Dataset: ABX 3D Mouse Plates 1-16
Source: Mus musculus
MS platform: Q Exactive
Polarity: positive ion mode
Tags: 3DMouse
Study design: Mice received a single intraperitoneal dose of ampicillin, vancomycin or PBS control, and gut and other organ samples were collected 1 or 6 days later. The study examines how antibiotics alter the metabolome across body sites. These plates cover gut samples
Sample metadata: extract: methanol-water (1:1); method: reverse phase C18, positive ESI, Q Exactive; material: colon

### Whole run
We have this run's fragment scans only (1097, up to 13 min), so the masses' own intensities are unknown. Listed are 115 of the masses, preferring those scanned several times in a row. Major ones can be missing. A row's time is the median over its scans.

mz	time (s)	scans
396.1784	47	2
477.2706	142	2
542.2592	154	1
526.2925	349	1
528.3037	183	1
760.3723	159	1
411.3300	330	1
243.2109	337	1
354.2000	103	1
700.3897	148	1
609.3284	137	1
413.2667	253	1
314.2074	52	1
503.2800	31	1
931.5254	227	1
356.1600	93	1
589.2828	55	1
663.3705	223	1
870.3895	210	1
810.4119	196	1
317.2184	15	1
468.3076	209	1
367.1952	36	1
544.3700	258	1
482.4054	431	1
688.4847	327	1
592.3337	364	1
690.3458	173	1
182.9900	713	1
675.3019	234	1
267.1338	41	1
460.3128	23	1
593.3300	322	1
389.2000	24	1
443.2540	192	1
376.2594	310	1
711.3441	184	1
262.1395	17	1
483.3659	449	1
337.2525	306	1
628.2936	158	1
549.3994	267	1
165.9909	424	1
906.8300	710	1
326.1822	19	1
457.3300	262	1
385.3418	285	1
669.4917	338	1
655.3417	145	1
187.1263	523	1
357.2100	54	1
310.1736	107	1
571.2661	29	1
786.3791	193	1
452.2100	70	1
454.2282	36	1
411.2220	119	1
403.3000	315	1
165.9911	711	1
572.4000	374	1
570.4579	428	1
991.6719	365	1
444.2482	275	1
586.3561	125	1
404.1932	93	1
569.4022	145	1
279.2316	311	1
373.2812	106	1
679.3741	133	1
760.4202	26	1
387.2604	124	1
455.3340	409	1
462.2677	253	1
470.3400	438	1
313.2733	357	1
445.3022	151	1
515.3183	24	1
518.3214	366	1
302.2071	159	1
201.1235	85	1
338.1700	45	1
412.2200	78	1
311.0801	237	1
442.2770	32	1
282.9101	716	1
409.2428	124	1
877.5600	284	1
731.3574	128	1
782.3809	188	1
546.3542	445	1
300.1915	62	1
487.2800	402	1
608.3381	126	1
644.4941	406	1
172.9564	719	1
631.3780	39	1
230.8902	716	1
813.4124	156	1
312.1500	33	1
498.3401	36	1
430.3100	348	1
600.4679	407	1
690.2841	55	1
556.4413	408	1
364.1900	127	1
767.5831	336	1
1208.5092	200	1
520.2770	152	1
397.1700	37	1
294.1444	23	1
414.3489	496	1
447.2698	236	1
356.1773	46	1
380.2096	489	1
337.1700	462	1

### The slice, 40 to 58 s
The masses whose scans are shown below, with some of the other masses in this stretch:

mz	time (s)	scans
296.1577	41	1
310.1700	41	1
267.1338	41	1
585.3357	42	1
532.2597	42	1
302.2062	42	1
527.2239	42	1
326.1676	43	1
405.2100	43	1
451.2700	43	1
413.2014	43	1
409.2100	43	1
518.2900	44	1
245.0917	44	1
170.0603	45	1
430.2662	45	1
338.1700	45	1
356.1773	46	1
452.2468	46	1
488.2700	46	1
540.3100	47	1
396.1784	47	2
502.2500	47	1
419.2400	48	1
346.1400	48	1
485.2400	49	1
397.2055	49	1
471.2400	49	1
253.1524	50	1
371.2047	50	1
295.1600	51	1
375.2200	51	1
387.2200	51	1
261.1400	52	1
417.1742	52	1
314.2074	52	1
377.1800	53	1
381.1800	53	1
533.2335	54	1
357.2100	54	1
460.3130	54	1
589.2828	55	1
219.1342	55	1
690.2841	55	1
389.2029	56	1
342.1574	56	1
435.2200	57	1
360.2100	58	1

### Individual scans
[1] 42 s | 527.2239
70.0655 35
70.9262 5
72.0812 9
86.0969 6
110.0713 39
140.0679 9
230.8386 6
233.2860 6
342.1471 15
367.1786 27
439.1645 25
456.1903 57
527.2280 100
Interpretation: Small ions: 110.0713 C5H8N3+, 86.0969 C5H12N+, 72.0812 C4H10N+, 70.0655 C4H8N+. Possible markers: 110.0713 (histidine immonium), 70.0655 (proline immonium).

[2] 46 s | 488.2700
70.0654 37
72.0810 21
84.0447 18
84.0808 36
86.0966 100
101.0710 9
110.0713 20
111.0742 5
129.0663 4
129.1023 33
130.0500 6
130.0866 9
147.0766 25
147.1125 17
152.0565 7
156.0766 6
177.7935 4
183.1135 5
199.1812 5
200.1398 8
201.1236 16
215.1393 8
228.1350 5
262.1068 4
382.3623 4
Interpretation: Ion formula probably C21H38N5O8+.
Fragment ions: 70.0654 = C4H8N+; 72.0810 = C4H10N+; 84.0447 = C4H6NO+; 84.0808 = C5H10N+; 86.0966 = C5H12N+; 101.0710 = C4H9N2O+; 110.0713 = C5H8N3+; 129.0663 = C5H9N2O2+; 129.1023 = C6H13N2O+; 130.0500 = C5H8NO3+; 130.0866 = C6H12NO2+; 147.0766 = C5H11N2O3+; 147.1125 = C6H15N2O2+; 156.0766 = C6H10N3O2+; 183.1135 = C9H15N2O2+; 199.1812 = C11H23N2O+; 200.1398 = C9H18N3O2+; 201.1236 = C9H17N2O3+; 215.1393 = C10H19N2O3+; 228.1350 = C10H18N3O3+; 262.1068 = C14H16NO4+

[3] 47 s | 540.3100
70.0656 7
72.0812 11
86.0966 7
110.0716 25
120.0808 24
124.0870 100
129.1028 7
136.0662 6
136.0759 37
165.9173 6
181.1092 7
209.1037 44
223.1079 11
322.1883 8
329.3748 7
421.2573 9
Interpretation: Small ions: 136.0759 C8H10NO+, 129.1028 C6H13N2O+, 124.0870 C6H10N3+, 120.0808 C8H10N+, 110.0716 C5H8N3+, 86.0966 C5H12N+, 72.0812 C4H10N+, 70.0656 C4H8N+. Possible markers: 136.0759 (tyrosine immonium), 120.0808 (phenylalanine immonium), 110.0716 (histidine immonium).

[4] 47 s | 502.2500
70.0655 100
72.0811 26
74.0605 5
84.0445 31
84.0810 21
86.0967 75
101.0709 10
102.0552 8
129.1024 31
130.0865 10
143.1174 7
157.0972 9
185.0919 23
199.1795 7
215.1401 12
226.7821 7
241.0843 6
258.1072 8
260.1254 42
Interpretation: Ion formula probably C21H36N5O9+. This scan alone may not settle the call.
Fragment ions: 70.0655 = C4H8N+; 72.0811 = C4H10N+; 74.0605 = C3H8NO+; 84.0445 = C4H6NO+; 84.0810 = C5H10N+; 86.0967 = C5H12N+; 101.0709 = C4H9N2O+; 102.0552 = C4H8NO2+; 129.1024 = C6H13N2O+; 130.0865 = C6H12NO2+; 143.1174 = C7H15N2O+; 157.0972 = C7H13N2O2+; 185.0919 = C8H13N2O3+; 215.1401 = C10H19N2O3+

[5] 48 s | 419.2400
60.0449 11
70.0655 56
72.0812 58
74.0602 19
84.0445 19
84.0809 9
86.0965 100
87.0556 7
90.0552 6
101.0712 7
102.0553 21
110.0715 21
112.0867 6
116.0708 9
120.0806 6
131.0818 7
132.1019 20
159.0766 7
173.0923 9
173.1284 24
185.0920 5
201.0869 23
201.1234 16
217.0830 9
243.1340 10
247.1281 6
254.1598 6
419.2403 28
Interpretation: Likely formula C20H30N6O4 ([M+H]+, ion C20H31N6O4+). This scan alone may not settle the call.
Chance of each structure for C20H30N6O4 [M+H]+: 16% Pro-Arg-Phe, NC(N)=NCCCC(NC(=O)C1CCCN1)C(=O)NC(Cc1ccccc1)C(=O)O; 84% other
Fragment ions: 60.0449 = C2H6NO+; 70.0655 = C4H8N+; 72.0812 = C4H10N+; 74.0602 = C3H8NO+; 84.0445 = C4H6NO+; 84.0809 = C5H10N+; 86.0965 = C5H12N+; 87.0556 = C3H7N2O+; 90.0552 = C3H8NO2+; 101.0712 = C4H9N2O+; 102.0553 = C4H8NO2+; 110.0715 = C5H8N3+; 112.0867 = C5H10N3+; 116.0708 = C5H10NO2+; 120.0806 = C8H10N+; 131.0818 = C5H11N2O2+; 132.1019 = C6H14NO2+; 159.0766 = C6H11N2O3+; 173.0923 = C7H13N2O3+; 173.1284 = C8H17N2O2+; 185.0920 = C8H13N2O3+; 201.0869 = C8H13N2O4+; 201.1234 = C9H17N2O3+; 217.0830 = C9H9N6O+; 243.1340 = C11H19N2O4+ (loss of C9H12N4); 419.2403 = precursor

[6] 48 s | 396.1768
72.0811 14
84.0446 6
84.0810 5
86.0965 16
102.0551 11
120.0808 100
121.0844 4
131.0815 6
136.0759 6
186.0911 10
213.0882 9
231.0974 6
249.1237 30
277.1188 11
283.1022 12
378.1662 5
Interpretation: Tentatively Phe-Glu-Thr, CC(O)C(NC(=O)C(CCC(=O)O)NC(=O)C(N)Cc1ccccc1)C(=O)O or a related isomer (C18H25N3O7, [M+H]+).
Chance of each structure for C18H25N3O7 [M+H]+: 40% Phe-Glu-Thr, CC(O)C(NC(=O)C(CCC(=O)O)NC(=O)C(N)Cc1ccccc1)C(=O)O; 20% Glu-Phe-Thr, CC(O)C(NC(=O)C(Cc1ccccc1)NC(=O)C(N)CCC(=O)O)C(=O)O; 40% other
Fragment ions: 72.0811 = C4H10N+; 84.0446 = C4H6NO+; 84.0810 = C5H10N+; 86.0965 = C5H12N+; 102.0551 = C4H8NO2+; 120.0808 = C8H10N+; 131.0815 = C5H11N2O2+; 136.0759 = C8H10NO+; 186.0911 = C12H12NO+; 213.0882 = C9H13N2O4+ (loss of C9H13NO3); 231.0974 = C9H15N2O5+ (loss of C9H11NO2); 249.1237 = C13H17N2O3+ (loss of C5H9NO4); 277.1188 = C14H17N2O4+ (loss of C4H9NO3); 378.1662 = C18H24N3O6+ (loss of H2O)

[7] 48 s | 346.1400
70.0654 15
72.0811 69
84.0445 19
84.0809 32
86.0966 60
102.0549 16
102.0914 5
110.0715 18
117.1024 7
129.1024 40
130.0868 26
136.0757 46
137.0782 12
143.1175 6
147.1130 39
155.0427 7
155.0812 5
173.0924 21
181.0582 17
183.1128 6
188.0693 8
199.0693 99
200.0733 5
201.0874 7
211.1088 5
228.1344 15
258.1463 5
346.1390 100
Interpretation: Small ions: 173.0924 C7H13N2O3+, 147.1130 C6H15N2O2+, 136.0757 C8H10NO+, 130.0868 C6H12NO2+, 129.1024 C6H13N2O+, 117.1024 C5H13N2O+, 110.0715 C5H8N3+, 102.0914 C5H12NO+, 102.0549 C4H8NO2+, 86.0966 C5H12N+, 84.0809 C5H10N+, 84.0445 C4H6NO+, 72.0811 C4H10N+, 70.0654 C4H8N+. Possible markers: 136.0757 (tyrosine immonium), 110.0715 (histidine immonium), 86.0966 (leucine or isoleucine immonium).

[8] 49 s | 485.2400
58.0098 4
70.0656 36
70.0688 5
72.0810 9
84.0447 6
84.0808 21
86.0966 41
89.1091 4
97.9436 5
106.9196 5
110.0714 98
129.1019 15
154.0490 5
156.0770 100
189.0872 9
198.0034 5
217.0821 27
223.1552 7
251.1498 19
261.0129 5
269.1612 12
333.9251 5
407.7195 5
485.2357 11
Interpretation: Small ions: 156.0770 C6H10N3O2+, 110.0714 C5H8N3+, 86.0966 C5H12N+, 84.0808 C5H10N+, 84.0447 C4H6NO+, 72.0810 C4H10N+, 70.0656 C4H8N+. Possible markers: 110.0714 (histidine immonium), 86.0966 (leucine or isoleucine immonium), 84.0808 (lysine or pipecolate immonium).

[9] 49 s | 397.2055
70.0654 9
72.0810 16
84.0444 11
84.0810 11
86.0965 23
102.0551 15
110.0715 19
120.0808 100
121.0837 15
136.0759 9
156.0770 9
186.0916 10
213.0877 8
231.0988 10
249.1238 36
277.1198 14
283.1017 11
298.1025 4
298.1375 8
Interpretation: Ion formula probably C16H30N4NaO6+.
Fragment ions: 70.0654 = C4H8N+; 72.0810 = C4H10N+; 84.0444 = C4H6NO+; 84.0810 = C5H10N+; 86.0965 = C5H12N+; 102.0551 = C4H8NO2+; 110.0715 = C5H8N3+; 120.0808 = C8H10N+; 136.0759 = C8H10NO+; 156.0770 = C6H10N3O2+; 186.0916 = C12H12NO+; 213.0877 = C9H13N2O4+ (loss of C7H17N2NaO2); 231.0988 = C12H16NaO3+ (loss of C4H14N4O3); 249.1238 = C13H17N2O3+; 283.1017 = C9H16N4NaO5+ (loss of C7H14O); 298.1375 = C11H21N3NaO5+ (loss of C5H9NO)

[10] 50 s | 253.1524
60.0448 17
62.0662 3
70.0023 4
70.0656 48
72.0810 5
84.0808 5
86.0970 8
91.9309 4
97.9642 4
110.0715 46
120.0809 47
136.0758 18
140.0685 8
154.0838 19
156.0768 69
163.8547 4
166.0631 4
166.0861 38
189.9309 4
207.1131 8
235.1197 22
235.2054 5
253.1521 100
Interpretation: Likely formula C11H22N2O3 ([M+Na]+, ion C11H22N2NaO3+).
Fragment ions: 60.0448 = C2H6NO+ (loss of C9H16NNaO2); 70.0656 = C4H8N+ (loss of C7H14NNaO3); 72.0810 = C4H10N+ (loss of C7H12NNaO3); 84.0808 = C5H10N+ (loss of C6H12NNaO3); 86.0970 = C5H12N+ (loss of C6H10NNaO3); 120.0809 = C8H10N+; 136.0758 = C8H10NO+; 140.0685 = C5H11NNaO2+ (loss of C6H11NO); 154.0838 = C6H13NNaO2+ (loss of C5H9NO); 166.0861 = C9H12NO2+; 253.1521 = precursor

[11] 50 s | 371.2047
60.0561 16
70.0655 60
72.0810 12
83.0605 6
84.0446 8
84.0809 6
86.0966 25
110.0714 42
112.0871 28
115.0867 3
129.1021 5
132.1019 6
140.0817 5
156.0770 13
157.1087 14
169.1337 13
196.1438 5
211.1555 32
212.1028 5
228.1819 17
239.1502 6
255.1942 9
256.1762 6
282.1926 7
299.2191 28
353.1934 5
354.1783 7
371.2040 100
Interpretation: Ion formula probably C15H27N6O5+.
Fragment ions: 70.0655 = C4H8N+; 72.0810 = C4H10N+; 83.0605 = C4H7N2+; 84.0446 = C4H6NO+; 84.0809 = C5H10N+; 86.0966 = C5H12N+; 110.0714 = C5H8N3+; 112.0871 = C5H10N3+; 115.0867 = C5H11N2O+; 129.1021 = C6H13N2O+; 132.1019 = C6H14NO2+; 140.0817 = C6H10N3O+; 156.0770 = C6H10N3O2+; 157.1087 = C6H13N4O+; 169.1337 = C9H17N2O+; 196.1438 = C10H18N3O+ (loss of C5H9N3O4); 211.1555 = C10H19N4O+ (loss of C5H8N2O4); 212.1028 = C9H14N3O3+ (loss of C6H13N3O2); 228.1819 = C10H22N5O+ (loss of C5H5NO4); 239.1502 = C11H19N4O2+ (loss of C4H8N2O3); 256.1762 = C11H22N5O2+ (loss of C4H5NO3); 282.1926 = C13H24N5O2+ (loss of C2H3NO3); 299.2191 = C13H27N6O2+ (loss of C2O3); 353.1934 = C15H25N6O4+ (loss of H2O); 354.1783 = C15H24N5O5+ (loss of NH3); 371.2040 = precursor

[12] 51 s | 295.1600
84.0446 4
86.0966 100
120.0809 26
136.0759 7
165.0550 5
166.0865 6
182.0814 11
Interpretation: Small ions: 136.0759 C8H10NO+, 120.0809 C8H10N+, 86.0966 C5H12N+. Possible markers: 120.0809 (phenylalanine immonium), 86.0966 (leucine or isoleucine immonium).

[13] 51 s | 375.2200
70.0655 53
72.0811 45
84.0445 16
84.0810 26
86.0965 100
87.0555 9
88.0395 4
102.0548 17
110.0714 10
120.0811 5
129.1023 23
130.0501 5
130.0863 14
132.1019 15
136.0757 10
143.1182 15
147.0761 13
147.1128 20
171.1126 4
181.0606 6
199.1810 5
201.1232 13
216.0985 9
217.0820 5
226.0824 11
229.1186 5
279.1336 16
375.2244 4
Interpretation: Small ions: 147.1128 C6H15N2O2+, 147.0761 C5H11N2O3+, 143.1182 C7H15N2O+, 136.0757 C8H10NO+, 132.1019 C6H14NO2+, 130.0863 C6H12NO2+, 129.1023 C6H13N2O+, 110.0714 C5H8N3+, 102.0548 C4H8NO2+, 87.0555 C3H7N2O+, 86.0965 C5H12N+, 84.0810 C5H10N+, 84.0445 C4H6NO+, 72.0811 C4H10N+, 70.0655 C4H8N+. Possible markers: 86.0965 (leucine or isoleucine immonium), 84.0810 (lysine or pipecolate immonium), 84.0445 (glutamate or glutamine fragment).

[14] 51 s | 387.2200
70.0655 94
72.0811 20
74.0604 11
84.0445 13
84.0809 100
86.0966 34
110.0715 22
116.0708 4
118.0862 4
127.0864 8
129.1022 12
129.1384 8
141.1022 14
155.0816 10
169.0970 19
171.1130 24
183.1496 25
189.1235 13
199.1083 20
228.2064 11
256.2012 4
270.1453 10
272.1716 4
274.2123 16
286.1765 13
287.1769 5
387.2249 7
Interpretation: Small ions: 171.1130 C8H15N2O2+, 155.0816 C7H11N2O2+, 141.1022 C7H13N2O+, 129.1384 C7H17N2+, 129.1022 C6H13N2O+, 127.0864 C6H11N2O+, 110.0715 C5H8N3+, 86.0966 C5H12N+, 84.0809 C5H10N+, 84.0445 C4H6NO+, 74.0604 C3H8NO+, 72.0811 C4H10N+, 70.0655 C4H8N+. Possible markers: 110.0715 (histidine immonium), 86.0966 (leucine or isoleucine immonium), 84.0809 (lysine or pipecolate immonium).

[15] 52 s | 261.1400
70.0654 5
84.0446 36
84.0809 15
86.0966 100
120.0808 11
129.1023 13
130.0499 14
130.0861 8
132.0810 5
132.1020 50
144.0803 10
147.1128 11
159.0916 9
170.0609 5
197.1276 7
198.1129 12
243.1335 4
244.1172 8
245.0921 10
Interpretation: Small ions: 159.0916 C10H11N2+, 144.0803 C10H10N+, 132.1020 C6H14NO2+, 120.0808 C8H10N+, 86.0966 C5H12N+, 84.0809 C5H10N+, 84.0446 C4H6NO+. Possible markers: 86.0966 (leucine or isoleucine immonium), 84.0446 (glutamate or glutamine fragment).

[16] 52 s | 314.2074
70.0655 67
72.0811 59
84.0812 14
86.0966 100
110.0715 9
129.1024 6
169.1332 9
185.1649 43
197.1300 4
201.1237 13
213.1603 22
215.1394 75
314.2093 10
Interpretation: Likely formula C15H27N3O4 ([M+H]+, ion C15H28N3O4+).
Fragment ions: 70.0655 = C4H8N+; 72.0811 = C4H10N+; 84.0812 = C5H10N+; 86.0966 = C5H12N+; 110.0715 = C5H8N3+; 129.1024 = C6H13N2O+ (loss of C9H15NO3); 169.1332 = C9H17N2O+ (loss of C6H11NO3); 185.1649 = C10H21N2O+ (loss of C5H7NO3); 201.1237 = C9H17N2O3+ (loss of C6H11NO); 213.1603 = C11H21N2O2+ (loss of C4H7NO2); 215.1394 = C10H19N2O3+ (loss of C5H9NO); 314.2093 = precursor

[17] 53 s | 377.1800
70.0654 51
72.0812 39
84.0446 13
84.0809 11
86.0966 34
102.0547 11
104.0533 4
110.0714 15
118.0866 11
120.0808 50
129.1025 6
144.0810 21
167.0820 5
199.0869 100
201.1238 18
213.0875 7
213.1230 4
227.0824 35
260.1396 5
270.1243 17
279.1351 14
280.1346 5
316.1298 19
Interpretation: Small ions: 167.0820 C8H11N2O2+, 144.0810 C10H10N+, 129.1025 C6H13N2O+, 120.0808 C8H10N+, 118.0866 C5H12NO2+, 110.0714 C5H8N3+, 102.0547 C4H8NO2+, 86.0966 C5H12N+, 84.0809 C5H10N+, 84.0446 C4H6NO+, 72.0812 C4H10N+, 70.0654 C4H8N+. Possible markers: 120.0808 (phenylalanine immonium), 86.0966 (leucine or isoleucine immonium), 70.0654 (proline immonium).

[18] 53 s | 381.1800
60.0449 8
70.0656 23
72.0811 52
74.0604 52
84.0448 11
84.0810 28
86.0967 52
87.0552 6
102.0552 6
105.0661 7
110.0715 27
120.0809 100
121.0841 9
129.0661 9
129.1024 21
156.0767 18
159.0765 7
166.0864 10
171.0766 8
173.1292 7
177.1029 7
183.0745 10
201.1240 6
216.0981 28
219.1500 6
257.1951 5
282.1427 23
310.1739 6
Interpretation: Ion formula probably C14H29N4O6S+. This ion alone may not settle the call.
Fragment ions: 60.0449 = C2H6NO+; 70.0656 = C4H8N+; 72.0811 = C4H10N+; 74.0604 = C3H8NO+; 84.0448 = C4H6NO+; 84.0810 = C5H10N+; 86.0967 = C5H12N+; 87.0552 = C3H7N2O+; 102.0552 = C4H8NO2+; 105.0661 = C3H9N2O2+; 110.0715 = C5H8N3+; 120.0809 = C8H10N+; 129.0661 = C5H9N2O2+; 129.1024 = C6H13N2O+; 156.0767 = C6H10N3O2+; 159.0765 = C6H11N2O3+; 166.0864 = C9H12NO2+; 171.0766 = C7H11N2O3+; 173.1292 = C8H17N2O2+; 177.1029 = C10H13N2O+; 201.1240 = C9H17N2O3+ (loss of C5H12N2O3S); 216.0981 = C8H14N3O4+ (loss of C6H15NO2S); 219.1500 = C13H19N2O+

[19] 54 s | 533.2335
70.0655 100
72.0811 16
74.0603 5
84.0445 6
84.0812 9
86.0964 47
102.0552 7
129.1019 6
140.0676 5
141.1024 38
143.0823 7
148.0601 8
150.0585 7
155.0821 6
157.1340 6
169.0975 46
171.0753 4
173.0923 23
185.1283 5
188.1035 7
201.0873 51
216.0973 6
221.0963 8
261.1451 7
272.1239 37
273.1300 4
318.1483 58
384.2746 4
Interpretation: Small ions: 173.0923 C7H13N2O3+, 169.0975 C8H13N2O2+, 157.1340 C8H17N2O+, 155.0821 C7H11N2O2+, 141.1024 C7H13N2O+, 102.0552 C4H8NO2+, 86.0964 C5H12N+, 84.0812 C5H10N+, 84.0445 C4H6NO+, 72.0811 C4H10N+, 70.0655 C4H8N+. Possible markers: 86.0964 (leucine or isoleucine immonium), 70.0655 (proline immonium).

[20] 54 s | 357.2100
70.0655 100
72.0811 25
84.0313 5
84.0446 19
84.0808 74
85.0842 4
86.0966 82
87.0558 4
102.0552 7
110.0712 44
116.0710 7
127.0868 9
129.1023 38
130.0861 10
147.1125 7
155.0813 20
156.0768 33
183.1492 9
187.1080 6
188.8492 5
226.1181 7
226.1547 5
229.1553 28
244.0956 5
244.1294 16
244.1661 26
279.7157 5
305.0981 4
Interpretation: Small ions: 156.0768 C6H10N3O2+, 147.1125 C6H15N2O2+, 130.0861 C6H12NO2+, 129.1023 C6H13N2O+, 127.0868 C6H11N2O+, 116.0710 C5H10NO2+, 110.0712 C5H8N3+, 102.0552 C4H8NO2+, 86.0966 C5H12N+, 84.0808 C5H10N+, 84.0446 C4H6NO+, 72.0811 C4H10N+, 70.0655 C4H8N+. Possible markers: 110.0712 (histidine immonium), 86.0966 (leucine or isoleucine immonium), 84.0808 (lysine or pipecolate immonium).

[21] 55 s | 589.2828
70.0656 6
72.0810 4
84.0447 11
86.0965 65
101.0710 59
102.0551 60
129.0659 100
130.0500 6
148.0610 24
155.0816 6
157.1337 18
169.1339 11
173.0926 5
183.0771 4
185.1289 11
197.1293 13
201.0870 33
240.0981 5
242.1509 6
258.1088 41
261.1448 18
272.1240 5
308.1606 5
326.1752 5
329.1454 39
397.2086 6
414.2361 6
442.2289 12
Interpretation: Likely formula C24H40N6O11 ([M+H]+, ion C24H41N6O11+). Class: Carboxylic acids and derivatives.
Fragment ions: 70.0656 = C4H8N+; 72.0810 = C4H10N+; 84.0447 = C4H6NO+; 86.0965 = C5H12N+; 101.0710 = C4H9N2O+; 102.0551 = C4H8NO2+; 129.0659 = C5H9N2O2+; 130.0500 = C5H8NO3+; 155.0816 = C7H11N2O2+; 157.1337 = C8H17N2O+; 169.1339 = C9H17N2O+; 173.0926 = C7H13N2O3+; 183.0771 = C8H11N2O3+; 185.1289 = C9H17N2O2+; 197.1293 = C10H17N2O2+; 201.0870 = C8H13N2O4+; 240.0981 = C10H14N3O4+; 242.1509 = C11H20N3O3+; 258.1088 = C10H16N3O5+; 261.1448 = C11H21N2O5+; 272.1240 = C11H18N3O5+; 308.1606 = C15H22N3O4+; 414.2361 = C18H32N5O6+ (loss of C6H9NO5)

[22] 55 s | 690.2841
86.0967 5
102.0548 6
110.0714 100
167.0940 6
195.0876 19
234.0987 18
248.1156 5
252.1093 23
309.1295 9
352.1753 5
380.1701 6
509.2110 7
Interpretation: Ion formula probably C29H40N9O11+.
Fragment ions: 86.0967 = C5H12N+; 102.0548 = C4H8NO2+; 110.0714 = C5H8N3+; 195.0876 = C8H11N4O2+; 234.0987 = C10H12N5O2+; 252.1093 = C10H14N5O3+; 309.1295 = C11H21N2O8+; 352.1753 = C18H26NO6+; 380.1701 = C19H26NO7+; 509.2110 = C20H29N8O8+ (loss of C9H11NO3)

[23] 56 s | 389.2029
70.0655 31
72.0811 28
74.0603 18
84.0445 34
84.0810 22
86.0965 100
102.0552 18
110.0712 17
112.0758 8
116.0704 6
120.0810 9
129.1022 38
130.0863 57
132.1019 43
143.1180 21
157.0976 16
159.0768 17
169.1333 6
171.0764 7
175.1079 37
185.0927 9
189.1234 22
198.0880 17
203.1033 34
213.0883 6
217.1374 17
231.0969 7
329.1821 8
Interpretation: Likely formula C16H28N4O7 ([M+H]+, ion C16H29N4O7+). This scan alone may not settle the call.
Fragment ions: 70.0655 = C4H8N+; 72.0811 = C4H10N+; 74.0603 = C3H8NO+; 84.0445 = C4H6NO+; 84.0810 = C5H10N+; 86.0965 = C5H12N+; 102.0552 = C4H8NO2+; 110.0712 = C5H8N3+; 112.0758 = C6H10NO+; 116.0704 = C5H10NO2+; 120.0810 = C8H10N+; 129.1022 = C6H13N2O+; 130.0863 = C6H12NO2+; 132.1019 = C6H14NO2+; 143.1180 = C7H15N2O+; 157.0976 = C7H13N2O2+; 159.0768 = C6H11N2O3+; 169.1333 = C9H17N2O+; 171.0764 = C7H11N2O3+; 175.1079 = C7H15N2O3+; 185.0927 = C8H13N2O3+; 189.1234 = C8H17N2O3+; 198.0880 = C8H12N3O3+ (loss of C8H17NO4); 203.1033 = C8H15N2O4+ (loss of C8H14N2O3); 231.0969 = C9H15N2O5+ (loss of C7H14N2O2); 329.1821 = C14H25N4O5+ (loss of C2H4O2)

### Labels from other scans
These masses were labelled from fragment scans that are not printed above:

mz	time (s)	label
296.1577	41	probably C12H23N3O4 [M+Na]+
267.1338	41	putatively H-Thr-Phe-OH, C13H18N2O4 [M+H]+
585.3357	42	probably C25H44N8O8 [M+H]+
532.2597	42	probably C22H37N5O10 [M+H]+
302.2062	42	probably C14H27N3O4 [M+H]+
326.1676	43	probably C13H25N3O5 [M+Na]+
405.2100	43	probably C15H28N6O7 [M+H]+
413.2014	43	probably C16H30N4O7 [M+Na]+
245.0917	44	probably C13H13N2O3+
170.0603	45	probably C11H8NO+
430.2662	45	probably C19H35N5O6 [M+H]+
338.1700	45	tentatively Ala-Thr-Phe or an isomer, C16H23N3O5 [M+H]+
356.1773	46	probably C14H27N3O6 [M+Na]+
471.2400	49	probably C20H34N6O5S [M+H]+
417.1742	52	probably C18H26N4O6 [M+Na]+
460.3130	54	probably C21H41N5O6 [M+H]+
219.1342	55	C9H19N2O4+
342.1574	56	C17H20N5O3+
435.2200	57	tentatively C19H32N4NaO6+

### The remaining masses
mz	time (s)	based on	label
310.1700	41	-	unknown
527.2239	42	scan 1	unknown
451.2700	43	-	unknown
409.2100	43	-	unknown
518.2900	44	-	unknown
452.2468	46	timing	probably [M+Na]+ of the molecule that gives 430.2662 (C19H35N5O6)
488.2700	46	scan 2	tentatively C21H38N5O8+
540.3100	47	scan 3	unknown
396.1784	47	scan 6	tentatively Phe-Glu-Thr or an isomer, C18H25N3O7 [M+H]+
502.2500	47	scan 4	tentatively C21H36N5O9+
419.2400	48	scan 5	probably C20H30N6O4 [M+H]+
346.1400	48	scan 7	unknown
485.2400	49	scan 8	unknown
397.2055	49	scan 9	tentatively C16H30N4NaO6+
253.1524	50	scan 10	probably C11H22N2O3 [M+Na]+
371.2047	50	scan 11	tentatively C15H27N6O5+
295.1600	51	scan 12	unknown
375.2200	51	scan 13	unknown
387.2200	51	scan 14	unknown
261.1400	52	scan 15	unknown
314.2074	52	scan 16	probably C15H27N3O4 [M+H]+
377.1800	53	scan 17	unknown
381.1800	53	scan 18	tentatively C14H29N4O6S+
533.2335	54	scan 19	unknown
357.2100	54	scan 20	unknown
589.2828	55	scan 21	probably C24H40N6O11 [M+H]+
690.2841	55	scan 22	tentatively C29H40N9O11+
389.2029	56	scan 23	probably C16H28N4O7 [M+H]+
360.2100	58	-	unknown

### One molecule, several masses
- At 45 s, 2 masses probably come from one molecule, C19H35N5O6: 430.2662 [M+H]+ and 452.2468 [M+Na]+.